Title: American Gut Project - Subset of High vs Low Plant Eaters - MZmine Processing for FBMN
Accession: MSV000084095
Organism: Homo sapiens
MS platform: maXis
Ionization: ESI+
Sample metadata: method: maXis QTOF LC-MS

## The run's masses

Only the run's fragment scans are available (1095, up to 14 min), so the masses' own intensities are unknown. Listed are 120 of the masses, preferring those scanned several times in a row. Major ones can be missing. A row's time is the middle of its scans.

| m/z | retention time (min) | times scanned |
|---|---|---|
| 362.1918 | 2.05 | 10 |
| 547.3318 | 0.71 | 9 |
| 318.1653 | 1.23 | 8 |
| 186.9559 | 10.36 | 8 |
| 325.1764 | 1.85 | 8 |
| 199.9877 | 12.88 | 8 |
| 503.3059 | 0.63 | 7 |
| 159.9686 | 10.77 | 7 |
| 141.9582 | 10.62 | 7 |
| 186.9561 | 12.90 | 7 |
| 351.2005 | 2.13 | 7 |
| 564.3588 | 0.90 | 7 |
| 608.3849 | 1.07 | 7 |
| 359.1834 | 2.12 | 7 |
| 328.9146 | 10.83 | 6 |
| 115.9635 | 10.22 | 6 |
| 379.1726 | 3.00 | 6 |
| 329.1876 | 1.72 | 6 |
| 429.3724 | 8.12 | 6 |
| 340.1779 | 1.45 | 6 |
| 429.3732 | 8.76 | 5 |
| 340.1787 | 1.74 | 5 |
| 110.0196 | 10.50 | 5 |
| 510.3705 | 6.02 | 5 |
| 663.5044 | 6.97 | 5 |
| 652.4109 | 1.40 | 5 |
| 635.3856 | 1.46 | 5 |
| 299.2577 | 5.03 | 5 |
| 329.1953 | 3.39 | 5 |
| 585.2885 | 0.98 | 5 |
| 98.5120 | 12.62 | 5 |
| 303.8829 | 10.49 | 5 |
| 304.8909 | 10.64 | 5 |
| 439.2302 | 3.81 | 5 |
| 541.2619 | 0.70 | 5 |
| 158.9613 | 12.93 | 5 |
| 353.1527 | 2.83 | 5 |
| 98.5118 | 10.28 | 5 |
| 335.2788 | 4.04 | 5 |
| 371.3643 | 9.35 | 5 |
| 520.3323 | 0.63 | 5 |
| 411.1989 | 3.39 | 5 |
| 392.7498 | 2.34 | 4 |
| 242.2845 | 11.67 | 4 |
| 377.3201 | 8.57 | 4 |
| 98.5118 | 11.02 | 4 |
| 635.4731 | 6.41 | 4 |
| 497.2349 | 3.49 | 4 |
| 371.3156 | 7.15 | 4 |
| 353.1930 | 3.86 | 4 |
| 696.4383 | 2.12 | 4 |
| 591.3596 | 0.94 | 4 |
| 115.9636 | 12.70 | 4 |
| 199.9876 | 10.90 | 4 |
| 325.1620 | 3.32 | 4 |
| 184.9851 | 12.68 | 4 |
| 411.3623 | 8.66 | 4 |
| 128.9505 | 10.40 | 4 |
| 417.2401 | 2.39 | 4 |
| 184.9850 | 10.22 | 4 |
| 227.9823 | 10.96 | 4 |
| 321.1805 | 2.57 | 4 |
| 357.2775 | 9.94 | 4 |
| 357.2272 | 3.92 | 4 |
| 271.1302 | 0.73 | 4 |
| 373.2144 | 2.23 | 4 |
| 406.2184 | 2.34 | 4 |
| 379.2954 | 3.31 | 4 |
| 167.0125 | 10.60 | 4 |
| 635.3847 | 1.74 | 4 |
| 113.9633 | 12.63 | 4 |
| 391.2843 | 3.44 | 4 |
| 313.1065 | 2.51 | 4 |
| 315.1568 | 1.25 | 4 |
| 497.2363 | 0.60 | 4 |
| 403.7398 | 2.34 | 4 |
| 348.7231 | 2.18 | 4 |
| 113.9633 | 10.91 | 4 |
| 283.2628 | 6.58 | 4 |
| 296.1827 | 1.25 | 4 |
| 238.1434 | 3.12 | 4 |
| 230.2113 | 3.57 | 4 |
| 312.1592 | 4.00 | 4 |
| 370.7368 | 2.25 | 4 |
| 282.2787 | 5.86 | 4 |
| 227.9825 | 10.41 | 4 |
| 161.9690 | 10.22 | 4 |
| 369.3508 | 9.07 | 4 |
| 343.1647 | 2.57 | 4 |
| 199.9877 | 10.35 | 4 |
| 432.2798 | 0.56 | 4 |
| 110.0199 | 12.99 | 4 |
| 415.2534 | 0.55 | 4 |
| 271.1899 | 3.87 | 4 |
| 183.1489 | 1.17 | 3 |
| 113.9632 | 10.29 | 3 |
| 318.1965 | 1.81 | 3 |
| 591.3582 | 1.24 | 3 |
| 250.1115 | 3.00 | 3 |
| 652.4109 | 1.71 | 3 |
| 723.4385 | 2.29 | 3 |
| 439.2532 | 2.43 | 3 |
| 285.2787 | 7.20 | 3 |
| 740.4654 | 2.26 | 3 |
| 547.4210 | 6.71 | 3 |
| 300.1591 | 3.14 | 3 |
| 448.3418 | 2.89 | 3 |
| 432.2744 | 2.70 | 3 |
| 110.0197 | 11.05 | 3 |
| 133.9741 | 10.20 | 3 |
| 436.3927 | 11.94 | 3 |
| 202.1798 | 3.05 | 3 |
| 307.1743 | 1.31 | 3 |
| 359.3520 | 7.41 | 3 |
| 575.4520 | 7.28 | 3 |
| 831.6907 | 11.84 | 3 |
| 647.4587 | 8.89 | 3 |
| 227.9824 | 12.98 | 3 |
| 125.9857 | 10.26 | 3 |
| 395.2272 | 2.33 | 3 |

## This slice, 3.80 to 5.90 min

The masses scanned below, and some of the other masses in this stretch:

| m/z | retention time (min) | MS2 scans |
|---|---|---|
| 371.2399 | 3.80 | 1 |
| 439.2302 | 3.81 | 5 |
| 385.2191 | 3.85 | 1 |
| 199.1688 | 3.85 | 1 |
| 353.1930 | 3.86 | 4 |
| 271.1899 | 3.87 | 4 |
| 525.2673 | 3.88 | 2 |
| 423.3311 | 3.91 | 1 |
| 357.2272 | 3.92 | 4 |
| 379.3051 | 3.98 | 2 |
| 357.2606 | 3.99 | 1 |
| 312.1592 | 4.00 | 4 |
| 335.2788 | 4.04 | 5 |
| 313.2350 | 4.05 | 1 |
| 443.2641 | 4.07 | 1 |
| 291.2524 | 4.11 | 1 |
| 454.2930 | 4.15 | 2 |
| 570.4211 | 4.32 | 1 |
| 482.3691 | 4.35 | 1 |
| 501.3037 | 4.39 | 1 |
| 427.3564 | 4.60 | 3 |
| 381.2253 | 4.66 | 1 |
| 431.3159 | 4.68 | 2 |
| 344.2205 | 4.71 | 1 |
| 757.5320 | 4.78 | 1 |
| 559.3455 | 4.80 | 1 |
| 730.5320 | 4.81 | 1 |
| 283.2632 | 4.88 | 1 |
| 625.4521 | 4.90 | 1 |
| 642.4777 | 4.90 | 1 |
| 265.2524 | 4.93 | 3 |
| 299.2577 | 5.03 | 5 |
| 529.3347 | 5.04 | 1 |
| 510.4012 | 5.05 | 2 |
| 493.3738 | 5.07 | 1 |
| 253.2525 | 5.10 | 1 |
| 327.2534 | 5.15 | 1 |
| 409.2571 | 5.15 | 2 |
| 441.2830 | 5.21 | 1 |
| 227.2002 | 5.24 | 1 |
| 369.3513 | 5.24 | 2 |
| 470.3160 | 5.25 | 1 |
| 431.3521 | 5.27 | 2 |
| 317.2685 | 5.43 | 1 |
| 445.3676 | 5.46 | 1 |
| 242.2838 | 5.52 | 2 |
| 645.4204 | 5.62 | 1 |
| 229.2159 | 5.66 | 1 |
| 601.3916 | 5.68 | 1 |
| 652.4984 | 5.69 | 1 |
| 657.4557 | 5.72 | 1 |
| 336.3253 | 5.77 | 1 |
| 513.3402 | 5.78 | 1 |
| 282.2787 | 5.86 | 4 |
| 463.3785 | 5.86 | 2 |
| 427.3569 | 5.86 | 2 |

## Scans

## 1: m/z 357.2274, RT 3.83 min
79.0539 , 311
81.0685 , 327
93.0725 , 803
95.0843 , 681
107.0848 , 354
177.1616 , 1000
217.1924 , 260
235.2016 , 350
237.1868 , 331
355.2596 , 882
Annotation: Composition C19H33O6+; not identified further. This scan alone may not settle the call. Some main peaks are unassigned, so the spectrum may be mixed.

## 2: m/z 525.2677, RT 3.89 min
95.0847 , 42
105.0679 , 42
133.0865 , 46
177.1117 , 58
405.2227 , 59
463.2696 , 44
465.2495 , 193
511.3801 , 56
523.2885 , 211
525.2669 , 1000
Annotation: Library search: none. No formula scored well. Low-mass fragments fit 95.0847 C7H11+.

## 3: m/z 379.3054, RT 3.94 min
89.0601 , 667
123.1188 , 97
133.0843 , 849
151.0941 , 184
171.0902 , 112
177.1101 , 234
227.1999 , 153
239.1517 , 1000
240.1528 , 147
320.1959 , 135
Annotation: Ion formula probably C20H43O6+. This scan alone may not settle the call. Some main peaks are unassigned, so the spectrum may be mixed.

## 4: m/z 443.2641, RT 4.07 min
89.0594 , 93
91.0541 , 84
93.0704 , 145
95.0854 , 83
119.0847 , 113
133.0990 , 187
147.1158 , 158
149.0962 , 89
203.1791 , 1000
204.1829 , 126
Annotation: Ion formula probably C23H39O8+.
Annotated peaks: m/z 89.0594 C4H9O2+; m/z 91.0541 C7H7+; m/z 93.0704 C7H9+; m/z 95.0854 C7H11+; m/z 119.0847 C9H11+; m/z 147.1158 C11H15+; m/z 149.0962 C10H13O+; m/z 203.1791 C15H23+
Ranked candidates for C23H38O8 [M+H]+: Cochliobolin E, CC(=O)OCC1C2C(COC3OC(CO)C(O)C(O)C3O)=C(C)C1(C)CCC2C(C)C: 0.11; something else: 0.89

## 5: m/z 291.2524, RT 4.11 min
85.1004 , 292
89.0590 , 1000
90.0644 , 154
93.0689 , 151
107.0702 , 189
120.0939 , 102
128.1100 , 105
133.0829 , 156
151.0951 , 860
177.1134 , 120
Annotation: Ion C16H35O4+, likely [M+H]+ of C16H34O4; structure open. This scan alone may not settle the call.
Annotated peaks: m/z 85.1004 C6H13+; m/z 93.0689 C7H9+; m/z 107.0702 C4H11O3+; m/z 120.0939 C9H12+•; m/z 151.0951 C6H15O4+
Ranked candidates for C16H34O4 [M+H]+: 2-[2-(2-decoxyethoxy)ethoxy]ethanol, CCCCCCCCCCOCCOCCOCCO: 0.40; 2-[2-[2-(3-methylnonoxy)ethoxy]ethoxy]ethanol, CCCCCCC(C)CCOCCOCCOCCO: 0.03; something else: 0.57

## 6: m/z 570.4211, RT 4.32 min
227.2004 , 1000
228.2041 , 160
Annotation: Likely CCCCCCCCCCCC(=O)OCCOCCOCCOCCOCCOCCOCCOCCO or a close isomer (C28H56O10, [M+NH4]+).
Annotated peaks: m/z 227.2004 C14H27O2+

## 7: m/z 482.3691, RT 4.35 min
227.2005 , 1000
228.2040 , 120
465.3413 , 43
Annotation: Likely CCCCCCCCCCCC(=O)OCCOCCOCCOCCOCCOCCO or a close isomer (C24H48O8, [M+NH4]+).
Annotated peaks: m/z 227.2005 C14H27O2+; m/z 465.3413 C24H49O8+

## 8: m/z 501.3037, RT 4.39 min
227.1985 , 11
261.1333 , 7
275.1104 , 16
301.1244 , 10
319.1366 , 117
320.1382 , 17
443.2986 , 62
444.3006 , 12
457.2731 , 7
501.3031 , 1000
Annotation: Likely CCCCCCCCCCCC(=O)OCCOCCOCCOCCOCCOCC(=O)O or a close isomer (C24H46O9, [M+Na]+).
Annotated peaks: m/z 261.1333 C12H21O6+; m/z 301.1244 C12H22NaO7+; m/z 319.1366 C14H23O8+; m/z 443.2986 C24H43O7+; m/z 501.3031 C24H46NaO9+ (precursor)

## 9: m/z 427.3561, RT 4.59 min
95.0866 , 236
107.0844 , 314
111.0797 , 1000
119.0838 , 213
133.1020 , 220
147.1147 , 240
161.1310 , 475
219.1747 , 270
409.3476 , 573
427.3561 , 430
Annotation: Composition C29H47O2+; not identified further.

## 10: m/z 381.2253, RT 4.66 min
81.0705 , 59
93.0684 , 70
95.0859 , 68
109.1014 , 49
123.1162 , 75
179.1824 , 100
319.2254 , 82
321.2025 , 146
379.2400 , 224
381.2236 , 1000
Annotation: Ion formula probably C19H34NaO6+. This scan alone may not settle the call.

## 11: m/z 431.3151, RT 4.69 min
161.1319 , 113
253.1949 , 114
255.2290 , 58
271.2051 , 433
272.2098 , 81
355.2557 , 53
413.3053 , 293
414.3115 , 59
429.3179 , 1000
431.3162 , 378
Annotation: Ion C27H43O4+, likely [M+H]+ of C27H42O4; structure open.

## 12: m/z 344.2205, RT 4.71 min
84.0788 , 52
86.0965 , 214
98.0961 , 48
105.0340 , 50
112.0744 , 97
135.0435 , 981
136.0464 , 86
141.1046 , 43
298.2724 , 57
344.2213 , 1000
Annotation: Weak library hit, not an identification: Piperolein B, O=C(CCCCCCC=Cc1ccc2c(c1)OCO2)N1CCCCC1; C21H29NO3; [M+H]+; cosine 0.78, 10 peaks. Ranked ion formulas (unconfirmed): C21H30NO3+ 0.15. Low-mass fragments fit 86.0965 C5H12N+. Often a marker: 86.0965 (leucine or isoleucine immonium); isomers are possible.

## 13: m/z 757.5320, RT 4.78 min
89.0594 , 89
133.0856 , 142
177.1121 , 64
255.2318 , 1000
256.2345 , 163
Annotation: [M+H]+ of C38H76O14; a weak lead is CCCCCCCCCCCCCC(=O)OCCOCCOCCOCCOCCOCCOCCOCCOCCOCCOCCOCCO or something close to it.
Annotated peaks: m/z 89.0594 C4H9O2+; m/z 133.0856 C6H13O3+; m/z 177.1121 C8H17O4+; m/z 255.2318 C16H31O2+

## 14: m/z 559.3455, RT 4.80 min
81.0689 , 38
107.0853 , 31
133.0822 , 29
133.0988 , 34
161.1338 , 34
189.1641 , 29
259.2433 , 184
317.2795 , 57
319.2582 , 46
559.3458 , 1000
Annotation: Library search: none. No formula scored well. Low-mass fragments fit 107.0853 C8H11+.

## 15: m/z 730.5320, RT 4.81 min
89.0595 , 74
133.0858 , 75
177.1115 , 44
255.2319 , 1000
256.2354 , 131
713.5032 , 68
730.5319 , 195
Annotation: Likely CCCCCCCCCCCCCC(=O)OCCOCCOCCOCCOCCOCCOCCOCCOCCOCCOCCO or a close isomer (C36H72O13, [M+NH4]+).
Annotated peaks: m/z 89.0595 C4H9O2+; m/z 133.0858 C6H13O3+; m/z 177.1115 C8H17O4+; m/z 255.2319 C16H31O2+; m/z 713.5032 C36H73O13+; m/z 730.5319 C36H76NO13+ (precursor)

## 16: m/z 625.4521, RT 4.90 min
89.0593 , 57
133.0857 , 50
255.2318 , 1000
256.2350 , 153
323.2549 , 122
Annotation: Composition C32H65O11+; not identified further.
Annotated peaks: m/z 89.0593 C4H9O2+; m/z 133.0857 C6H13O3+; m/z 255.2318 C16H31O2+

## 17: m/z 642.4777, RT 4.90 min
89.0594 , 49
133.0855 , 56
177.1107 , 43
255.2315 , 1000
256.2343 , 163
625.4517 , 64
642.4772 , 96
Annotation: [M+NH4]+ of C32H64O11; a weak lead is CCCCCCCCCCCCCC(=O)OCCOCCOCCOCCOCCOCCOCCOCCOCCO or something close to it. Class: Fatty Acyls.
Annotated peaks: m/z 89.0594 C4H9O2+; m/z 133.0855 C6H13O3+; m/z 177.1107 C8H17O4+; m/z 255.2315 C16H31O2+; m/z 625.4517 C32H65O11+; m/z 642.4772 C32H68NO11+ (precursor)

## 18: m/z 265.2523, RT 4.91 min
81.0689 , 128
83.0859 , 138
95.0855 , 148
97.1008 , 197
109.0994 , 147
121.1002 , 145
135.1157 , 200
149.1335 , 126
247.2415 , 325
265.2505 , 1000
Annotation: Composition C18H33O+; not identified further. Class: Fatty Acyls.
Annotated peaks: m/z 81.0689 C6H9+; m/z 83.0859 C6H11+; m/z 95.0855 C7H11+; m/z 97.1008 C7H13+; m/z 121.1002 C9H13+; m/z 135.1157 C10H15+; m/z 247.2415 C18H31+; m/z 265.2505 C18H33O+ (precursor)

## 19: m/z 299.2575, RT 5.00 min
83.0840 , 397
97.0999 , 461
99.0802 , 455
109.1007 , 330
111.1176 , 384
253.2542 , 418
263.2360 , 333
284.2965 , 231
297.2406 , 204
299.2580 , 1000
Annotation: Composition C18H35O3+; not identified further. This scan alone may not settle the call.

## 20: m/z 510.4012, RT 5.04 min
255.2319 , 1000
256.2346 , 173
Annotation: [M+NH4]+ of C26H52O8; a weak lead is CCCCCCCCCCCCCC(=O)OCCOCCOCCOCCOCCOCCO or something close to it.
Annotated peaks: m/z 255.2319 C16H31O2+

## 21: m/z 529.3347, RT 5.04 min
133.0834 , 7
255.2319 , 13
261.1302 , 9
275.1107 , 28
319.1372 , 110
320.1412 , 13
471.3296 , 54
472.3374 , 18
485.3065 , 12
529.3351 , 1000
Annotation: Ion C26H50NaO9+, likely [M+Na]+ of C26H50O9; structure open.
Annotated peaks: m/z 255.2319 C16H31O2+; m/z 261.1302 C10H22NaO6+; m/z 275.1107 C12H19O7+; m/z 319.1372 C14H23O8+; m/z 471.3296 C26H47O7+; m/z 485.3065 C24H46NaO8+; m/z 529.3351 C26H50NaO9+ (precursor)
Ranked candidates for C26H50O9 [M+Na]+: CCCCCCCCCCCCCC(=O)OCCOCCOCCOCCOCCOCC(=O)O (in silico): 0.21; something else: 0.79

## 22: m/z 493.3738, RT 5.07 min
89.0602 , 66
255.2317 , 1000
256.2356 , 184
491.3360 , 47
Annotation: Elutes with scan 20, and the two masses fit one molecule, C26H52O8, as [M+NH4]+ there and [M+H]+ here. [M+H]+ of C26H52O8; a weak lead is CCCCCCCCCCCCCC(=O)OCCOCCOCCOCCOCCOCCO or something close to it. Class: Fatty Acyls.
Annotated peaks: m/z 89.0602 C4H9O2+; m/z 255.2317 C16H31O2+

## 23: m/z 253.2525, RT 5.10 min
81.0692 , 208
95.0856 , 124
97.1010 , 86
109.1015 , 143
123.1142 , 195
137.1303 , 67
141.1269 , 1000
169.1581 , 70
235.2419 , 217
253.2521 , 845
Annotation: Ion C17H33O+, likely [M+H]+ of C17H32O; structure open.
Annotated peaks: m/z 81.0692 C6H9+; m/z 95.0856 C7H11+; m/z 97.1010 C7H13+; m/z 109.1015 C8H13+; m/z 141.1269 C9H17O+; m/z 169.1581 C11H21O+; m/z 235.2419 C17H31+; m/z 253.2521 C17H33O+ (precursor)

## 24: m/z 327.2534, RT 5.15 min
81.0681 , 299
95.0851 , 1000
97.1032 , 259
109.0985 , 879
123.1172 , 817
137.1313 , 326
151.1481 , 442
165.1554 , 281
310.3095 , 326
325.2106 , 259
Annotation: Ion formula probably C19H35O4+. This scan alone may not settle the call. Some main peaks are unassigned, so the spectrum may be mixed.

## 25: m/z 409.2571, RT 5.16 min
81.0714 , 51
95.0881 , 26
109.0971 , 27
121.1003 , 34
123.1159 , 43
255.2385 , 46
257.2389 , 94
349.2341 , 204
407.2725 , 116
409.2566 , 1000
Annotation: Ion formula probably C21H38NaO6+. This scan alone may not settle the call.

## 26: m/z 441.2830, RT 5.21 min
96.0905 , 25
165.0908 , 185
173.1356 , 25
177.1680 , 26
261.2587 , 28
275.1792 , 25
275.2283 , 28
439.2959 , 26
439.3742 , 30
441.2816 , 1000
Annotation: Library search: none. No formula scored well. Low-mass fragments fit 165.0908 C10H13O2+.

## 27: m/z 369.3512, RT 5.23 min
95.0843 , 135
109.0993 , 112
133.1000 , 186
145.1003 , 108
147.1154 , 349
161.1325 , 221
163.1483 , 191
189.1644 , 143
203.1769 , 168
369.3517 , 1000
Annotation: Composition C27H45+; not identified further.

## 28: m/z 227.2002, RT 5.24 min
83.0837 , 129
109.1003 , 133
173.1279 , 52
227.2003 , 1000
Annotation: Ion C14H27O2+, likely [M+H]+ of C14H26O2; structure open.

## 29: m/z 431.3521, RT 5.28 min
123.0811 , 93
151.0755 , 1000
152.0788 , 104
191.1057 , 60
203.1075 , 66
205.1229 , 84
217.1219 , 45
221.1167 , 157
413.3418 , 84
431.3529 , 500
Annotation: Ion formula probably C28H47O3+. This scan alone may not settle the call.
Annotated peaks: m/z 151.0755 C9H11O2+; m/z 191.1057 C12H15O2+; m/z 217.1219 C14H17O2+; m/z 221.1167 C13H17O3+

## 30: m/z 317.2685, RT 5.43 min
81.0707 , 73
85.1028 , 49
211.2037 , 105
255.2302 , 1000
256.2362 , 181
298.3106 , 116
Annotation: [M+H]+ of C18H36O4; a weak lead is 2-(2-hydroxyethoxy)ethyl tetradecanoate, CCCCCCCCCCCCCC(=O)OCCOCCO or something close to it. This scan alone may not settle the call.
Annotated peaks: m/z 255.2302 C16H31O2+

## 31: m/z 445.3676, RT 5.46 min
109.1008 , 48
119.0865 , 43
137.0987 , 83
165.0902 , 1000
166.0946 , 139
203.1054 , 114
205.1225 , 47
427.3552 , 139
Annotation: Ion C29H49O3+, likely [M+H]+ of C29H48O3; structure open. This scan alone may not settle the call.
Annotated peaks: m/z 109.1008 C8H13+; m/z 165.0902 C10H13O2+; m/z 203.1054 C13H15O2+; m/z 205.1225 C13H17O2+; m/z 427.3552 C29H47O2+
Ranked candidates for C29H48O3 [M+H]+: Cc1c(C)c2c(c(C)c1O)CCC(C)(CCCC(C)CCCC(C)CCCC(C)C=O)O2 (in silico): 0.08; Cc1c(C)c2c(c(C)c1O)CCC(C)(CCCC(C)CCCC(C)CCCC1(C)CO1)O2 (in silico): 0.04; Cc1c(C)c2c(c(C)c1O)CC(=O)C(C)(CCCC(C)CCCC(C)CCCC(C)C)O2: 0.03; something else: 0.85

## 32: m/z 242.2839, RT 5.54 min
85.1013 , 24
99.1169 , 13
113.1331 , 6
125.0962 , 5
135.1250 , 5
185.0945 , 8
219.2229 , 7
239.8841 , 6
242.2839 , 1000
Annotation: Composition C16H36N+; not identified further.

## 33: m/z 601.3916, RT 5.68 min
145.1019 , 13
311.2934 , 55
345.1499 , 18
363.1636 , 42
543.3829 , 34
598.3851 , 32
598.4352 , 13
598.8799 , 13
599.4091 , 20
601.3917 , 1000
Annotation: Ion formula probably C30H58NaO10+.

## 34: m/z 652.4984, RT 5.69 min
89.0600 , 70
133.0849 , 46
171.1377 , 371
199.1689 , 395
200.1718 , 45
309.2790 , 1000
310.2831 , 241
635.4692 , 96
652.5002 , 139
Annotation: Composition C34H70NO10+; not identified further.

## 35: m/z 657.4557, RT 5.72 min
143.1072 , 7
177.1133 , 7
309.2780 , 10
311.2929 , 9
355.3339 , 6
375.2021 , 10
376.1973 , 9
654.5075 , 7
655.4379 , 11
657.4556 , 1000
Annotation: Ion formula probably C34H66NaO10+. Another ion of the same compound would help confirm this.

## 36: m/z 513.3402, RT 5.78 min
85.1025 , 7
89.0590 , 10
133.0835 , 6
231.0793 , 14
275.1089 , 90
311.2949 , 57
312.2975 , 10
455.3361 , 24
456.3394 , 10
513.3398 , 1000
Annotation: [M+Na]+ of C26H50O8; a weak lead is CCCCCCCCCCCCCCCC(=O)OCCOCCOCCOCCOCC(=O)O or something close to it.
Annotated peaks: m/z 89.0590 C4H9O2+; m/z 275.1089 C10H20NaO7+; m/z 455.3361 C26H47O6+; m/z 513.3398 C26H50NaO8+ (precursor)

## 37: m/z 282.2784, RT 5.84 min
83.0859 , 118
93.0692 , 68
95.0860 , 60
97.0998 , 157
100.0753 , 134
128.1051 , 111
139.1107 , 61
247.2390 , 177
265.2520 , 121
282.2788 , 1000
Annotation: Composition C18H36NO+; not identified further.

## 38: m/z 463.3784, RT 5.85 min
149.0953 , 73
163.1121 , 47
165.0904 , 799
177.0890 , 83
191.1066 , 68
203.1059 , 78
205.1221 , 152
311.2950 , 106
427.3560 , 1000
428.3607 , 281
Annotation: [M+H]+ of C29H50O4; a weak lead is Cc1c(C)c2c(c(C)c1O)CCC(C)(CCCC(C)CCCC(C)(O)CCCC(C)(C)O)O2 or something close to it. Class: Prenol lipids.
Annotated peaks: m/z 149.0953 C10H13O+; m/z 163.1121 C11H15O+; m/z 165.0904 C10H13O2+; m/z 191.1066 C12H15O2+; m/z 203.1059 C13H15O2+; m/z 205.1221 C13H17O2+; m/z 427.3560 C29H47O2+
Ranked candidates for C29H50O4 [M+H]+: Cc1c(C)c2c(c(C)c1O)CCC(C)(CCCC(C)CCCC(C)(O)CCCC(C)(C)O)O2: 0.29; CC1=C(C)C(=O)C(CCC(C)(O)CCCC(C)CCCC(C)CCCC(C)(C)O)=C(C)C1=O: 0.10; Cc1c(C)c2c(c(C)c1O)CCC(C)(CCCC(C)CC(O)CC(C)CCCC(C)(C)O)O2: 0.09; Cc1c(C)c2c(c(C)c1O)CC(O)C(C)(CCCC(C)CCCC(C)CCCC(C)CO)O2 (in silico): 0.04; something else: 0.48

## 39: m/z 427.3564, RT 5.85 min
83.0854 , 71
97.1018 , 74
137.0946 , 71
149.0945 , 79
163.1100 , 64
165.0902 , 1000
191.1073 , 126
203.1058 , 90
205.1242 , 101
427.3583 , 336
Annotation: Elutes with scan 38, and the two masses fit one molecule, C29H50O4, as [M+H]+ there and [M+H-2H2O]+ here. The ion is then C29H47O2+.
Annotated peaks: m/z 83.0854 C6H11+; m/z 97.1018 C7H13+; m/z 137.0946 C9H13O+; m/z 165.0902 C10H13O2+; m/z 203.1058 C13H15O2+; m/z 427.3583 C29H47O2+ (precursor)
Ranked candidates for C29H46O2 [M+H]+: CC(C)=CCCC(C)=CCCC(C)CCCC1(C)CCc2c(C)c(O)c(C)c(C)c2O1: 0.19; CC(C)=CCCC(C)=CCCC(C)=CCCC(C)CCc1c(C)c(O)c(C)c(C)c1O: 0.04; something else: 0.77

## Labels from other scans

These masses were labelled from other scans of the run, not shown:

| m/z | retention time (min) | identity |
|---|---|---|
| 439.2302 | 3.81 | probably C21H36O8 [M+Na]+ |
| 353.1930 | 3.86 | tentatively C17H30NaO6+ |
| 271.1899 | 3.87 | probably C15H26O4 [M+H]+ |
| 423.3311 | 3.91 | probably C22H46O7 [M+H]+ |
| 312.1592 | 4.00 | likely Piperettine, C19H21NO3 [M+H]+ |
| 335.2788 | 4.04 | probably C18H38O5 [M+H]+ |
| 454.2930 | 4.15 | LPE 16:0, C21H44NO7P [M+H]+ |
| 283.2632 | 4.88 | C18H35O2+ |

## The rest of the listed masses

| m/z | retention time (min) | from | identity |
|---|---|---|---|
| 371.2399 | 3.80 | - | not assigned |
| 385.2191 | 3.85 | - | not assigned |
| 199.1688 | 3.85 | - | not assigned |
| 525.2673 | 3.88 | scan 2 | not assigned |
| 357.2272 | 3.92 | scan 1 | probably C19H33O6+ (the spectrum may be mixed) |
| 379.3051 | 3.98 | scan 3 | tentatively C20H43O6+ (the spectrum may be mixed) |
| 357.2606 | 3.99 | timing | probably [M+Na]+ of the molecule that gives 335.2788 (C18H38O5) |
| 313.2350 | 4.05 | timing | probably [M+Na]+ of the molecule that gives 291.2524 (C16H34O4) |
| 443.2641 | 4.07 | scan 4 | tentatively C23H39O8+ |
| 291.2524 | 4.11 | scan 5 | probably C16H34O4 [M+H]+ |
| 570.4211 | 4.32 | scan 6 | likely CCCCCCCCCCCC(=O)OCCOCCOCCOCCOCCOCCOCCOCCO or an isomer, C28H56O10 [M+NH4]+, usually a lab contaminant |
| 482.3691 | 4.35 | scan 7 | likely CCCCCCCCCCCC(=O)OCCOCCOCCOCCOCCOCCO or an isomer, C24H48O8 [M+NH4]+, usually a lab contaminant |
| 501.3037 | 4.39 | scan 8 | likely CCCCCCCCCCCC(=O)OCCOCCOCCOCCOCCOCC(=O)O or an isomer, C24H46O9 [M+Na]+, usually a lab contaminant |
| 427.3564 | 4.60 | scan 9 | probably C29H47O2+ |
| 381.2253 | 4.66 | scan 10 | tentatively C19H34NaO6+ |
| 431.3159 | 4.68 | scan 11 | probably C27H42O4 [M+H]+ |
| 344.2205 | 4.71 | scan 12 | not assigned |
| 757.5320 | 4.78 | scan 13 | tentatively CCCCCCCCCCCCCC(=O)OCCOCCOCCOCCOCCOCCOCCOCCOCCOCCOCCOCCO or an isomer, C38H76O14 [M+H]+, usually a lab contaminant |
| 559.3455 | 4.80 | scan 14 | not assigned |
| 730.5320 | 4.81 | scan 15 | likely CCCCCCCCCCCCCC(=O)OCCOCCOCCOCCOCCOCCOCCOCCOCCOCCOCCO or an isomer, C36H72O13 [M+NH4]+, usually a lab contaminant |
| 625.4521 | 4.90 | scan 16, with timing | probably [M+H]+ of the molecule that gives 642.4777 (C32H64O11), usually a lab contaminant |
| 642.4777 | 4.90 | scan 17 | tentatively CCCCCCCCCCCCCC(=O)OCCOCCOCCOCCOCCOCCOCCOCCOCCO or an isomer, C32H64O11 [M+NH4]+, usually a lab contaminant |
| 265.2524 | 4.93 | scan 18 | C18H33O+ |
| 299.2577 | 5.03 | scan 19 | probably C18H35O3+ |
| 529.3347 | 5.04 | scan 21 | probably C26H50O9 [M+Na]+ |
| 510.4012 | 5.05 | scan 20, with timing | probably [M+NH4]+ of the molecule that gives 493.3738 (tentatively CCCCCCCCCCCCCC(=O)OCCOCCOCCOCCOCCOCCO or an isomer), usually a lab contaminant |
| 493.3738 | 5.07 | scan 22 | tentatively CCCCCCCCCCCCCC(=O)OCCOCCOCCOCCOCCOCCO or an isomer, C26H52O8 [M+H]+, usually a lab contaminant |
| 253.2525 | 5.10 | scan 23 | probably C17H32O [M+H]+ |
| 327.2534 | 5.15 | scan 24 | tentatively C19H35O4+ (the spectrum may be mixed) |
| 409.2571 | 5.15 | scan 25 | tentatively C21H38NaO6+ |
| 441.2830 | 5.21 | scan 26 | not assigned |
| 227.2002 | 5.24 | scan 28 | probably C14H26O2 [M+H]+ |
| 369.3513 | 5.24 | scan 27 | probably C27H45+ |
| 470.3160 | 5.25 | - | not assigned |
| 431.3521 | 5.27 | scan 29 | tentatively C28H47O3+ |
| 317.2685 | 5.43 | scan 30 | tentatively 2-(2-hydroxyethoxy)ethyl tetradecanoate or an isomer, C18H36O4 [M+H]+, usually a lab contaminant |
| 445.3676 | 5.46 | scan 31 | probably C29H48O3 [M+H]+ |
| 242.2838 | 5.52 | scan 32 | probably C16H36N+ |
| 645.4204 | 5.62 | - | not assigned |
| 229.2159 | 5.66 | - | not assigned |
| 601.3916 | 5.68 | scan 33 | tentatively C30H58NaO10+ |
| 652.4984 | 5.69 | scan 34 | probably C34H70NO10+ |
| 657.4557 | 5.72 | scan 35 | tentatively C34H66NaO10+ |
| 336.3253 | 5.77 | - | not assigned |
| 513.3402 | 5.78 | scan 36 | tentatively CCCCCCCCCCCCCCCC(=O)OCCOCCOCCOCCOCC(=O)O or an isomer, C26H50O8 [M+Na]+, usually a lab contaminant |
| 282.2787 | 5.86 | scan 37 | probably C18H36NO+ |
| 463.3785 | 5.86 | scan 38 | tentatively Cc1c(C)c2c(c(C)c1O)CCC(C)(CCCC(C)CCCC(C)(O)CCCC(C)(C)O)O2 or an isomer, C29H50O4 [M+H]+ |
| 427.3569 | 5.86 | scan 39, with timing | probably [M+H-2H2O]+ of the molecule that gives 463.3785 (C29H50O4) |

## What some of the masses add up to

- At 4.04 min, 2 masses probably come from one molecule, C18H38O5: 335.2788 [M+H]+ and 357.2606 [M+Na]+.
- At 4.11 min, 2 masses probably come from one molecule, C16H34O4: 291.2524 [M+H]+ and 313.2350 [M+Na]+.
- At 4.90 min, 2 masses probably come from one molecule, tentatively CCCCCCCCCCCCCC(=O)OCCOCCOCCOCCOCCOCCOCCOCCOCCO or an isomer (C32H64O11), usually a lab contaminant: 642.4777 [M+NH4]+ and 625.4521 [M+H]+.
- At 5.07 min, 2 masses probably come from one molecule, tentatively CCCCCCCCCCCCCC(=O)OCCOCCOCCOCCOCCOCCO or an isomer (C26H52O8), usually a lab contaminant: 493.3738 [M+H]+ and 510.4012 [M+NH4]+.
- At 5.86 min, 2 masses probably come from one molecule, tentatively Cc1c(C)c2c(c(C)c1O)CCC(C)(CCCC(C)CCCC(C)(O)CCCC(C)(C)O)O2 or an isomer (C29H50O4): 463.3785 [M+H]+ and 427.3569 [M+H-2H2O]+.